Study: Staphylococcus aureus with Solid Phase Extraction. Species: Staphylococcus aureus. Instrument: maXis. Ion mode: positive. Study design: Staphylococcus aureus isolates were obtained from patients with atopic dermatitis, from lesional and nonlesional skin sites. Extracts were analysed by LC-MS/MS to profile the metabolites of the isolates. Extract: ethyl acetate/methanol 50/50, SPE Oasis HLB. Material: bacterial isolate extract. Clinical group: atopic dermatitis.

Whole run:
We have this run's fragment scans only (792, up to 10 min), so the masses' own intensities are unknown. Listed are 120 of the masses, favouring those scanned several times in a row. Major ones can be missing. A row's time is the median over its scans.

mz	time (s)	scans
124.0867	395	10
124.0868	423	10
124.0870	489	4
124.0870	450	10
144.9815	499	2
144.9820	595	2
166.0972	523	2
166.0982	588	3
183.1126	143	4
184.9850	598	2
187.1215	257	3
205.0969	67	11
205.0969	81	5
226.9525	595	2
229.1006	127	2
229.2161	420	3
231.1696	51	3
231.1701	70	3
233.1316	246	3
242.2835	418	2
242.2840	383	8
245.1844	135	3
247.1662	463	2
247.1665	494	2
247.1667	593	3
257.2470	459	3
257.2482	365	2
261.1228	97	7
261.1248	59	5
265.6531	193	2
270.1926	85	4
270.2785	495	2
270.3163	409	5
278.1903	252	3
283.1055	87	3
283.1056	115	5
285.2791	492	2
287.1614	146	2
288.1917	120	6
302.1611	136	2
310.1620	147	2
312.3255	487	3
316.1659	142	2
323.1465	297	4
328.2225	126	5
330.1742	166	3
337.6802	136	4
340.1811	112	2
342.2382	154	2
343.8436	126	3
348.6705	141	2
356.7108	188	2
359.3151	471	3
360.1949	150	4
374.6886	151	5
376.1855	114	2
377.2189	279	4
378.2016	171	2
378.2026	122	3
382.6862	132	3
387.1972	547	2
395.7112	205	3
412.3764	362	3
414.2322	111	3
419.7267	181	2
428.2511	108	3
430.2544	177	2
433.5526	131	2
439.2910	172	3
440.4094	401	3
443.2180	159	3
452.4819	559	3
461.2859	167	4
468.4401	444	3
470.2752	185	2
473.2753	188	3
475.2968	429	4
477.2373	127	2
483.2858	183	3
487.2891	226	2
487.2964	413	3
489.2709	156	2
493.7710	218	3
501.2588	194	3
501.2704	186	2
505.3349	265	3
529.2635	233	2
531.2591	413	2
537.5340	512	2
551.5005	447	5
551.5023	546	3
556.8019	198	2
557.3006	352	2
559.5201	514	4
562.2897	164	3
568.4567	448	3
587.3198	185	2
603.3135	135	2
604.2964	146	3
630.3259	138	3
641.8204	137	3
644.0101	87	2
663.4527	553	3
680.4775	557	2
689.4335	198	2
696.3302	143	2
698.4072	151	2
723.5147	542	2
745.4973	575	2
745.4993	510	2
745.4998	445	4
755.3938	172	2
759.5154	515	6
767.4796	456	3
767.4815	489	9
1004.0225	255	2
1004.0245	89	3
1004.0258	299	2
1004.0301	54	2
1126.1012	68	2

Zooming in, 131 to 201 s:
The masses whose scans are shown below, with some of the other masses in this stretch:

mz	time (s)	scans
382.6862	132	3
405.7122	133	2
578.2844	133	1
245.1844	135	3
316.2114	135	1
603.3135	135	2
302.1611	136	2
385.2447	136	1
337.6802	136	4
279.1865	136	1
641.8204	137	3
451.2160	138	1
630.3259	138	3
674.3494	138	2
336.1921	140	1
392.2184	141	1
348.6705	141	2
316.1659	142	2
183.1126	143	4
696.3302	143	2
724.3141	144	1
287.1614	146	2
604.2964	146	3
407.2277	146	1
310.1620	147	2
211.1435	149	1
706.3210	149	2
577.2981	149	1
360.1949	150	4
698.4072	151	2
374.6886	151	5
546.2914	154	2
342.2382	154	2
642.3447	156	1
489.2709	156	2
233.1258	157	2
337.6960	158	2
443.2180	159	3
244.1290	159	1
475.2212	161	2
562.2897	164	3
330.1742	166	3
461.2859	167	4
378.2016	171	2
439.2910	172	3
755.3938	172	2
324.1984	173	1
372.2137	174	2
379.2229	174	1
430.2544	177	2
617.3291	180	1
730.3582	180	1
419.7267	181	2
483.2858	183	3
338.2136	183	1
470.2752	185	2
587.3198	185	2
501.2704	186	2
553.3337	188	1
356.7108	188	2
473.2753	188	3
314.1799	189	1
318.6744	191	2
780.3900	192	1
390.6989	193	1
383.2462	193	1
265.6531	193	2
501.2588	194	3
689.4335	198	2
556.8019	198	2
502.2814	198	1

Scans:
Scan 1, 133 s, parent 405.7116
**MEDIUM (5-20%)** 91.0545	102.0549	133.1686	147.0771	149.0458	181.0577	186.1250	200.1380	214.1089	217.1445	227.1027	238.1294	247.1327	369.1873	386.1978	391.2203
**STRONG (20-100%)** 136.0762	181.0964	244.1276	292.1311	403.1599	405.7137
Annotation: Small ions: 102.0549 C4H8NO2+, 91.0545 C7H7+. No confident formula. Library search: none.

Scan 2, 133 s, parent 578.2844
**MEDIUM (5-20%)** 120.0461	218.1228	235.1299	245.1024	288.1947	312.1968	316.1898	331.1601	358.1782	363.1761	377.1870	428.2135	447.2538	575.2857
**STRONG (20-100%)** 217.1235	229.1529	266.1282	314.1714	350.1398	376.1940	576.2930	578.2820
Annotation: No confident formula. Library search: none.

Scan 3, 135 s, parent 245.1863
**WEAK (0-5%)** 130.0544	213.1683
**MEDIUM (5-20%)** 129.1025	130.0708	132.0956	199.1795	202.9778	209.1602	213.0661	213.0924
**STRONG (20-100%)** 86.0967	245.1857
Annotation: Ion C12H25N2O3+, likely [M+H]+ of C12H24N2O3; structure open.
Chance of each structure for C12H24N2O3 [M+H]+:
- H-Leu-Ile-OH, CCC(C)C(NC(=O)C(N)CC(C)C)C(=O)O: 0.11
- Leucylleucine, CC(C)CC(N)C(=O)NC(CC(C)C)C(=O)O: 0.08
- H-Ile-Leu-OH, CCC(C)C(N)C(=O)NC(CC(C)C)C(=O)O: 0.03
- something else: 0.78
Peak formulas, by exact mass:
- m/z 245.1857 precursor
- m/z 199.1795 C11H23N2O+ (loss of CH2O2)
- m/z 129.1025 C6H13N2O+
- m/z 86.0967 C5H12N+

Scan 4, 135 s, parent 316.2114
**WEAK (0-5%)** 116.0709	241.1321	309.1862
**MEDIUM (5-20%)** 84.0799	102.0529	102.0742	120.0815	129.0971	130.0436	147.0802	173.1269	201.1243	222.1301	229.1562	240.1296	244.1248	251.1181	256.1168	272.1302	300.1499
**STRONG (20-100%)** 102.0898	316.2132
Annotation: Ion formula probably C16H30NO5+. This spectrum alone may not be enough to confirm it.

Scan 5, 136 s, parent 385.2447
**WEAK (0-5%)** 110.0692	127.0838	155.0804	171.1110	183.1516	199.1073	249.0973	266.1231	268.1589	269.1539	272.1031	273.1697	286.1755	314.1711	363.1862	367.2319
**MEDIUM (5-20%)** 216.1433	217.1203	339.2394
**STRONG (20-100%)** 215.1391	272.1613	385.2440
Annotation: Ion C18H33N4O5+, likely [M+H]+ of C18H32N4O5; structure open.
Peak formulas, by exact mass:
- m/z 385.2440 precursor
- m/z 339.2394 C17H31N4O3+ (loss of CH2O2)
- m/z 215.1391 C10H19N2O3+
- m/z 155.0804 C7H11N2O2+

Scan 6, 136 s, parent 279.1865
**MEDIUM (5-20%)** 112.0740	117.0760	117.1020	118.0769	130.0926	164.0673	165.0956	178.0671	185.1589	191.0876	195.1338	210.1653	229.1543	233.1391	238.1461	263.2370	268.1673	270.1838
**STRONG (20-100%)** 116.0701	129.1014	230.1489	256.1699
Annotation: Small ions: 117.1020 C5H13N2O+, 116.0701 C5H10NO2+. No confident formula. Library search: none.

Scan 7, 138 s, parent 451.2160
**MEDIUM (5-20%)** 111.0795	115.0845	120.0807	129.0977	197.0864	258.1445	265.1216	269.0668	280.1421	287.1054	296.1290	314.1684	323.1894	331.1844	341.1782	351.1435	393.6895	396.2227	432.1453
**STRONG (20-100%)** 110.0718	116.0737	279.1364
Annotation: Small ions: 120.0807 C8H10N+, 115.0845 C5H11N2O+. No confident formula. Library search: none.

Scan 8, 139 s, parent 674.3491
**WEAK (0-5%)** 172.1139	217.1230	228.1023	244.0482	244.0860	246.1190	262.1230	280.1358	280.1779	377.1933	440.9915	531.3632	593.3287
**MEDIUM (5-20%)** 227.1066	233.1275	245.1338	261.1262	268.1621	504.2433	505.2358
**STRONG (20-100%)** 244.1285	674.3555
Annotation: Ion C32H48N7O9+, likely [M+H]+ of C32H47N7O9; structure open.
Chance of each structure for C32H47N7O9 [M+H]+:
- CC(N)C(=O)NC(C(=O)N1CCCC1C(=O)NC(Cc1ccc(O)cc1)C(=O)N1CCCC1C(=O)NC(CCC(N)=O)C(=O)O)C(C)C: 0.12
- CCC(C)C(NC(=O)CN)C(=O)N1CCCC1C(=O)NC(Cc1ccc(O)cc1)C(=O)N1CCCC1C(=O)NC(CCC(N)=O)C(=O)O (in silico): 0.03
- something else: 0.85
Peak formulas, by exact mass:
- m/z 674.3555 precursor
- m/z 261.1262 C19H17O+
- m/z 233.1275 C13H17N2O2+

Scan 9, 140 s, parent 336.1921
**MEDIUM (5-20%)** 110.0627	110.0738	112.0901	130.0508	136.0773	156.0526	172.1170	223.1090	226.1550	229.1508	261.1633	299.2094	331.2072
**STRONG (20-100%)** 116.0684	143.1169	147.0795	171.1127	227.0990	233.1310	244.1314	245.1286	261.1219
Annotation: Losses from the precursor: C3H9NO2 to 245.1286. Small ions: 116.0684 C5H10NO2+. No confident formula. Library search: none.

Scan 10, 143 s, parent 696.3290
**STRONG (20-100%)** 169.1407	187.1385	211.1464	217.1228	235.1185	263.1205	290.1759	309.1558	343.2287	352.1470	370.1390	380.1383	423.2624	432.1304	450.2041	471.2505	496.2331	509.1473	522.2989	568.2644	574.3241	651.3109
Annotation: Elutes with scan 8, and together they fit one molecule, C32H47N7O9, as [M+H]+ there and [M+Na]+ here. The ion is then C32H47N7NaO9+.
Peak formulas, by exact mass:
- m/z 651.3109 C31H44N6NaO8+ (loss of CH3NO)
- m/z 509.1473 C24H26N2NaO9+
- m/z 217.1228 C14H17O2+
- m/z 169.1407 C6H18N4Na+

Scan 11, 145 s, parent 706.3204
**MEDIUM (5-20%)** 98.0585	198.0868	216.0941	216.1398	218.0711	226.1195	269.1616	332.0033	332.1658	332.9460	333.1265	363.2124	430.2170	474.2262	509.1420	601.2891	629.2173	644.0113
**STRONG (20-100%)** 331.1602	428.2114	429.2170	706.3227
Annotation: Tentative formulas, best first: C39H48NO11+, score 0.12. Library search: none.

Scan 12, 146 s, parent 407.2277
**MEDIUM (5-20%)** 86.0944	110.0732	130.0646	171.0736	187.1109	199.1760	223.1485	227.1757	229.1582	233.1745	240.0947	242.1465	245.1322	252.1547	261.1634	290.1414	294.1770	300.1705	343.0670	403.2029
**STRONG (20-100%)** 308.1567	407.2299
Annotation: Ion C18H32N4NaO5+, likely [M+Na]+ of C18H32N4O5; structure open. Another ion of the same compound would help confirm this.
Peak formulas, by exact mass:
- m/z 245.1322 C10H22NaO5+
- m/z 229.1582 C16H21O+
- m/z 187.1109 C13H15O+
- m/z 130.0646 C9H8N+
- m/z 86.0944 C5H12N+

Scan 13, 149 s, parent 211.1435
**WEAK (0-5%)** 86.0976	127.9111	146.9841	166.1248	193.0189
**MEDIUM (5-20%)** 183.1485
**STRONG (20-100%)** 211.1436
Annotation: Ion C11H19N2O2+, likely [M+H]+ of C11H18N2O2; structure open. Likely class: Carboxylic acids and derivatives.
Chance of each structure for C11H18N2O2 [M+H]+:
- Cyclo(proline-leucine), CC(C)CC1NC(=O)C2CCCN2C1=O: 0.30
- something else: 0.70
Peak formulas, by exact mass:
- m/z 211.1436 precursor
- m/z 183.1485 C10H19N2O+ (loss of CO)
- m/z 86.0976 C5H12N+

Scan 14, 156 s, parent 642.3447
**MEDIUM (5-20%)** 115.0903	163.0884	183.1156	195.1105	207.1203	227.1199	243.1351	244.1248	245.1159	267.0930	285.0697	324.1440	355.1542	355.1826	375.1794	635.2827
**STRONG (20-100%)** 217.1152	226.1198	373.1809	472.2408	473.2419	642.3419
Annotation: Ion C28H48N7O10+, likely [M+H]+ of C28H47N7O10; structure open. This scan alone may not settle the call.
Peak formulas, by exact mass:
- m/z 642.3419 precursor
- m/z 355.1542 C10H23N6O8+
- m/z 244.1248 C5H18N5O6+
- m/z 183.1156 C14H15+

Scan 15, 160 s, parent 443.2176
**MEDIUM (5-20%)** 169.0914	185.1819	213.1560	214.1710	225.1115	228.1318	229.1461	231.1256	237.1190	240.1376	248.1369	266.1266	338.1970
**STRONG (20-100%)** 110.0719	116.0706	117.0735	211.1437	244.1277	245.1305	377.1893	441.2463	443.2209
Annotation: Losses from the precursor: C8H13NO5 to 240.1376. Small ions: 116.0706 C5H10NO2+. No confident formula. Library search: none.

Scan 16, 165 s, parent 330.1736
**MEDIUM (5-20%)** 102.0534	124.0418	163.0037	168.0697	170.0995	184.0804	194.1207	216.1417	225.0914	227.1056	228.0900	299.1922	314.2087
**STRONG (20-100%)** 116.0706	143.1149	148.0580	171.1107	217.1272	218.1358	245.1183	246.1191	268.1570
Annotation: Small ions: 116.0706 C5H10NO2+, 102.0534 C4H8NO2+. No confident formula. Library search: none.

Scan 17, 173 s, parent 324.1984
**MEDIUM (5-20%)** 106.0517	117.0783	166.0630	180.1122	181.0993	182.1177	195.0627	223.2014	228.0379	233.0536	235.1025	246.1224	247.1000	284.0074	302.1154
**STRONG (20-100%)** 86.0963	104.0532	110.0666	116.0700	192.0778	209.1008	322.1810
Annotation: Small ions: 116.0700 C5H10NO2+, 86.0963 C5H12N+. Often a marker: 86.0963 (leucine or isoleucine immonium); isomers are possible. Tentative formulas, best first: C18H30NO2S+, score 0.22. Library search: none.

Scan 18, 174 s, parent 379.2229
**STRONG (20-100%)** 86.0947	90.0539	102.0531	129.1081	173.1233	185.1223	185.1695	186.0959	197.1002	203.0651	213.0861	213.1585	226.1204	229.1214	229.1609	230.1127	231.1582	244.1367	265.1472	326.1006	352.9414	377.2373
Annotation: Small ions: 102.0531 C4H8NO2+, 90.0539 C3H8NO2+, 86.0947 C5H12N+. Often a marker: 86.0947 (leucine or isoleucine immonium); isomers are possible. No confident formula. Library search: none.

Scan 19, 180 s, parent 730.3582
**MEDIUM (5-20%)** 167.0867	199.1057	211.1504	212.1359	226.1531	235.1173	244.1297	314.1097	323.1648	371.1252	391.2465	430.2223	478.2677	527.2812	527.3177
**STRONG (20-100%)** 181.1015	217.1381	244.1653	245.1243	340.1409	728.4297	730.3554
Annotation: Ion C35H52N7O8S+, likely [M+H]+ of C35H51N7O8S; structure open. This scan alone may not settle the call.
Chance of each structure for C35H51N7O8S [M+H]+:
- CSCCC(NC(=O)C1CCC(=O)N1)C(=O)N1CCCC1C(=O)NC(Cc1ccccc1)C(=O)N1CCCC1C(=O)NC(CCCCN)C(=O)O (in silico): 0.18
- something else: 0.82
Peak formulas, by exact mass:
- m/z 730.3554 precursor
- m/z 245.1243 C9H17N4O4+
- m/z 244.1653 C11H22N3O3+
- m/z 226.1531 C11H20N3O2+
- m/z 212.1359 C5H18N5O4+

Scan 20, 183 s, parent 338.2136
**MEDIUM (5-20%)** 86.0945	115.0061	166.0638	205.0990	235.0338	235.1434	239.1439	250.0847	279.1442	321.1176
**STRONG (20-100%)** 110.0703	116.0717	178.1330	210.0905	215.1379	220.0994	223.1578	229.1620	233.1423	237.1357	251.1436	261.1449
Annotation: Small ions: 116.0717 C5H10NO2+, 86.0945 C5H12N+. Often a marker: 86.0945 (leucine or isoleucine immonium); isomers are possible. No confident formula. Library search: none.

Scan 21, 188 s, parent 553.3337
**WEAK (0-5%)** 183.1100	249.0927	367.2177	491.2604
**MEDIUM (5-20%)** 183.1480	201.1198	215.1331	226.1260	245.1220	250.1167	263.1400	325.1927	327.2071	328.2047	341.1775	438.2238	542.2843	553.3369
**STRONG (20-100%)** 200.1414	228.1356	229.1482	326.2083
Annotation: [M+H]+ of C26H44N6O7; a weak lead is CCC(C)C(NC(=O)C(N)CC(N)=O)C(=O)N1CCCC1C(=O)N1CCCC1C(=O)NC(CC(C)C)C(=O)O or something close to it. This scan alone may not settle the call.
Chance of each structure for C26H44N6O7 [M+H]+:
- CCC(C)C(NC(=O)C(N)CC(N)=O)C(=O)N1CCCC1C(=O)N1CCCC1C(=O)NC(CC(C)C)C(=O)O: 0.29
- CCC(C)C(NC(=O)C1CCCN1C(=O)C1CCCN1C(=O)C(NC(=O)C(N)CC(N)=O)C(C)CC)C(=O)O (in silico): 0.04
- something else: 0.67
Peak formulas, by exact mass:
- m/z 553.3369 precursor
- m/z 491.2604 C23H35N6O6+
- m/z 438.2238 C21H32N3O7+
- m/z 325.1927 C13H29N2O7+
- m/z 250.1167 C12H16N3O3+
- m/z 200.1414 C14H18N+
- m/z 183.1480 C10H19N2O+

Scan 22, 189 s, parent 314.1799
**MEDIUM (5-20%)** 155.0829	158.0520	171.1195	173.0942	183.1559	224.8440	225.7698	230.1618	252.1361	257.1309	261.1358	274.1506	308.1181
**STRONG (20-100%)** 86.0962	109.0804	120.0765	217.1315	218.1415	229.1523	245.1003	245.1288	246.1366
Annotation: Small ions: 86.0962 C5H12N+. Often a marker: 86.0962 (leucine or isoleucine immonium); isomers are possible. No confident formula. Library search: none.

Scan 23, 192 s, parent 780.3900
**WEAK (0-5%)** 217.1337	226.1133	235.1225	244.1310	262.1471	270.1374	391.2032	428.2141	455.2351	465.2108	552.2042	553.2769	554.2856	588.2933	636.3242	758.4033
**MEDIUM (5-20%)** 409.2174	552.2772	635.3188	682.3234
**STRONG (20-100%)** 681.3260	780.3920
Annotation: Ion C37H55N7NaO10+, likely [M+Na]+ of C37H55N7O10; structure open. Another ion of the same compound would help confirm this.
Peak formulas, by exact mass:
- m/z 780.3920 precursor
- m/z 235.1225 C16H15N2+
- m/z 217.1337 C13H17N2O+

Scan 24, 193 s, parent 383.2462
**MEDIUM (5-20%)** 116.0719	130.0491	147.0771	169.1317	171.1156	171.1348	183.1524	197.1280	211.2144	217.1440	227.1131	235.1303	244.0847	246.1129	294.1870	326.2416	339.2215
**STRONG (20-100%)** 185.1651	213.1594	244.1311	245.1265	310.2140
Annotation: Small ions: 116.0719 C5H10NO2+. No confident formula. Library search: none.

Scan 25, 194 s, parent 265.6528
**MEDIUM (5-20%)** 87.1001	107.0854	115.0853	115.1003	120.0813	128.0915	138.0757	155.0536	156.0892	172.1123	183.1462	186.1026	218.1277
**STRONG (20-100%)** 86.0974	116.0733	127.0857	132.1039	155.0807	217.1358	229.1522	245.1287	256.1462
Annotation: No confident formula. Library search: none.

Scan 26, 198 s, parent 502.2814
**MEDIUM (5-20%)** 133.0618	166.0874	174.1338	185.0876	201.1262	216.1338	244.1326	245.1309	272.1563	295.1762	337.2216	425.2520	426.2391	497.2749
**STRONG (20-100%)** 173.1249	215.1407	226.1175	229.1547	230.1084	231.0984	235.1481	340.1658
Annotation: Ion formula probably C22H40N5O8+. This spectrum alone may not be enough to confirm it.
Peak formulas, by exact mass:
- m/z 340.1658 C19H22N3O3+
- m/z 272.1563 C7H22N5O6+
- m/z 245.1309 C19H17+
- m/z 244.1326 C15H18NO2+
- m/z 235.1481 C18H19+
- m/z 229.1547 C11H21N2O3+
- m/z 226.1175 C10H16N3O3+
- m/z 216.1338 C9H18N3O3+
- m/z 201.1262 C14H17O+
- m/z 174.1338 C6H16N5O+
- m/z 166.0874 C9H12NO2+
- m/z 133.0618 C4H9N2O3+

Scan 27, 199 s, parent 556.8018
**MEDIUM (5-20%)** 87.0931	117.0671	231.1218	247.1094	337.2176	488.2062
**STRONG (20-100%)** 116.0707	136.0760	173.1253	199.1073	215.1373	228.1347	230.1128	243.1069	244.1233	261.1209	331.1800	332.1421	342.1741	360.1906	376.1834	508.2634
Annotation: Small ions: 116.0707 C5H10NO2+, 87.0931 C4H11N2+. No confident formula. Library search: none.

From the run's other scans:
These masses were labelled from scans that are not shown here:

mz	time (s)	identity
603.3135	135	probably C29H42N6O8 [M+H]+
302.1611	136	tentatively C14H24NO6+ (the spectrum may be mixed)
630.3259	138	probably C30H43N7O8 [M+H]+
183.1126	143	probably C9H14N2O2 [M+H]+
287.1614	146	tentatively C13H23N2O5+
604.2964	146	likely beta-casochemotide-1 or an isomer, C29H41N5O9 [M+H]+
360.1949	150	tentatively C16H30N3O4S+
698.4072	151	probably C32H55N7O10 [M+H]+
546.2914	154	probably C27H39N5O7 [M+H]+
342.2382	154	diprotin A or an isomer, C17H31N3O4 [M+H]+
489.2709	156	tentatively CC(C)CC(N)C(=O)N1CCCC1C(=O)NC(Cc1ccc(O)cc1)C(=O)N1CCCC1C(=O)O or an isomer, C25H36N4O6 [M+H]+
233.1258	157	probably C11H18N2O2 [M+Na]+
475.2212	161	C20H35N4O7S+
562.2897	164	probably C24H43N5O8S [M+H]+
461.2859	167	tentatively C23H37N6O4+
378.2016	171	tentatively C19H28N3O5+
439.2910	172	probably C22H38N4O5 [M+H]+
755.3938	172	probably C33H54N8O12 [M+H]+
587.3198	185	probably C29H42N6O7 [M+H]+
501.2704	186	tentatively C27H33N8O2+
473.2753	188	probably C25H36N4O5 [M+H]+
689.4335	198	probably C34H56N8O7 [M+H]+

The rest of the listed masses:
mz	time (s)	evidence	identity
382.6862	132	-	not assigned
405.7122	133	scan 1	not assigned
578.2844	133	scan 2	not assigned
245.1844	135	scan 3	probably C12H24N2O3 [M+H]+
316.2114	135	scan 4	tentatively C16H30NO5+
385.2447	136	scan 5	probably C18H32N4O5 [M+H]+
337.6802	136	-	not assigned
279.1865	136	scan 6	not assigned
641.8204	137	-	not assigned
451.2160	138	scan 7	not assigned
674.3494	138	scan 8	probably C32H47N7O9 [M+H]+
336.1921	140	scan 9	not assigned
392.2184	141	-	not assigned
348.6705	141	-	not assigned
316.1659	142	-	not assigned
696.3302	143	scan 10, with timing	probably [M+Na]+ of the molecule that gives 674.3494 (C32H47N7O9)
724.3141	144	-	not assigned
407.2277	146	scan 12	probably C18H32N4O5 [M+Na]+
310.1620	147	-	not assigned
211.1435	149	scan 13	probably C11H18N2O2 [M+H]+
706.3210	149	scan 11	not assigned
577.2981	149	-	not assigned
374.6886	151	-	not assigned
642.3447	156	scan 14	probably C28H47N7O10 [M+H]+
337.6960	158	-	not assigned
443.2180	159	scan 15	not assigned
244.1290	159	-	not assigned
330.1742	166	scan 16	not assigned
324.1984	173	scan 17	not assigned
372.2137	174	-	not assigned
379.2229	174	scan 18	not assigned
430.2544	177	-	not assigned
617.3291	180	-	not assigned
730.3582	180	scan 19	probably C35H51N7O8S [M+H]+
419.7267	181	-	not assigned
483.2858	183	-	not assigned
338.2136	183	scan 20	not assigned
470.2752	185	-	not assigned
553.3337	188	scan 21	tentatively CCC(C)C(NC(=O)C(N)CC(N)=O)C(=O)N1CCCC1C(=O)N1CCCC1C(=O)NC(CC(C)C)C(=O)O or an isomer, C26H44N6O7 [M+H]+
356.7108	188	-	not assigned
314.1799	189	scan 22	not assigned
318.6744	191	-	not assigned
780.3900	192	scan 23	probably C37H55N7O10 [M+Na]+
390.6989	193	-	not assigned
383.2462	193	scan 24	not assigned
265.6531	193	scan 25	not assigned
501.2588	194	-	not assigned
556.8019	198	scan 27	not assigned
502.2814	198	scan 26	tentatively C22H40N5O8+

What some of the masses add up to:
- At 138 s, 2 masses probably come from one molecule, C32H47N7O9: 674.3494 [M+H]+ and 696.3302 [M+Na]+.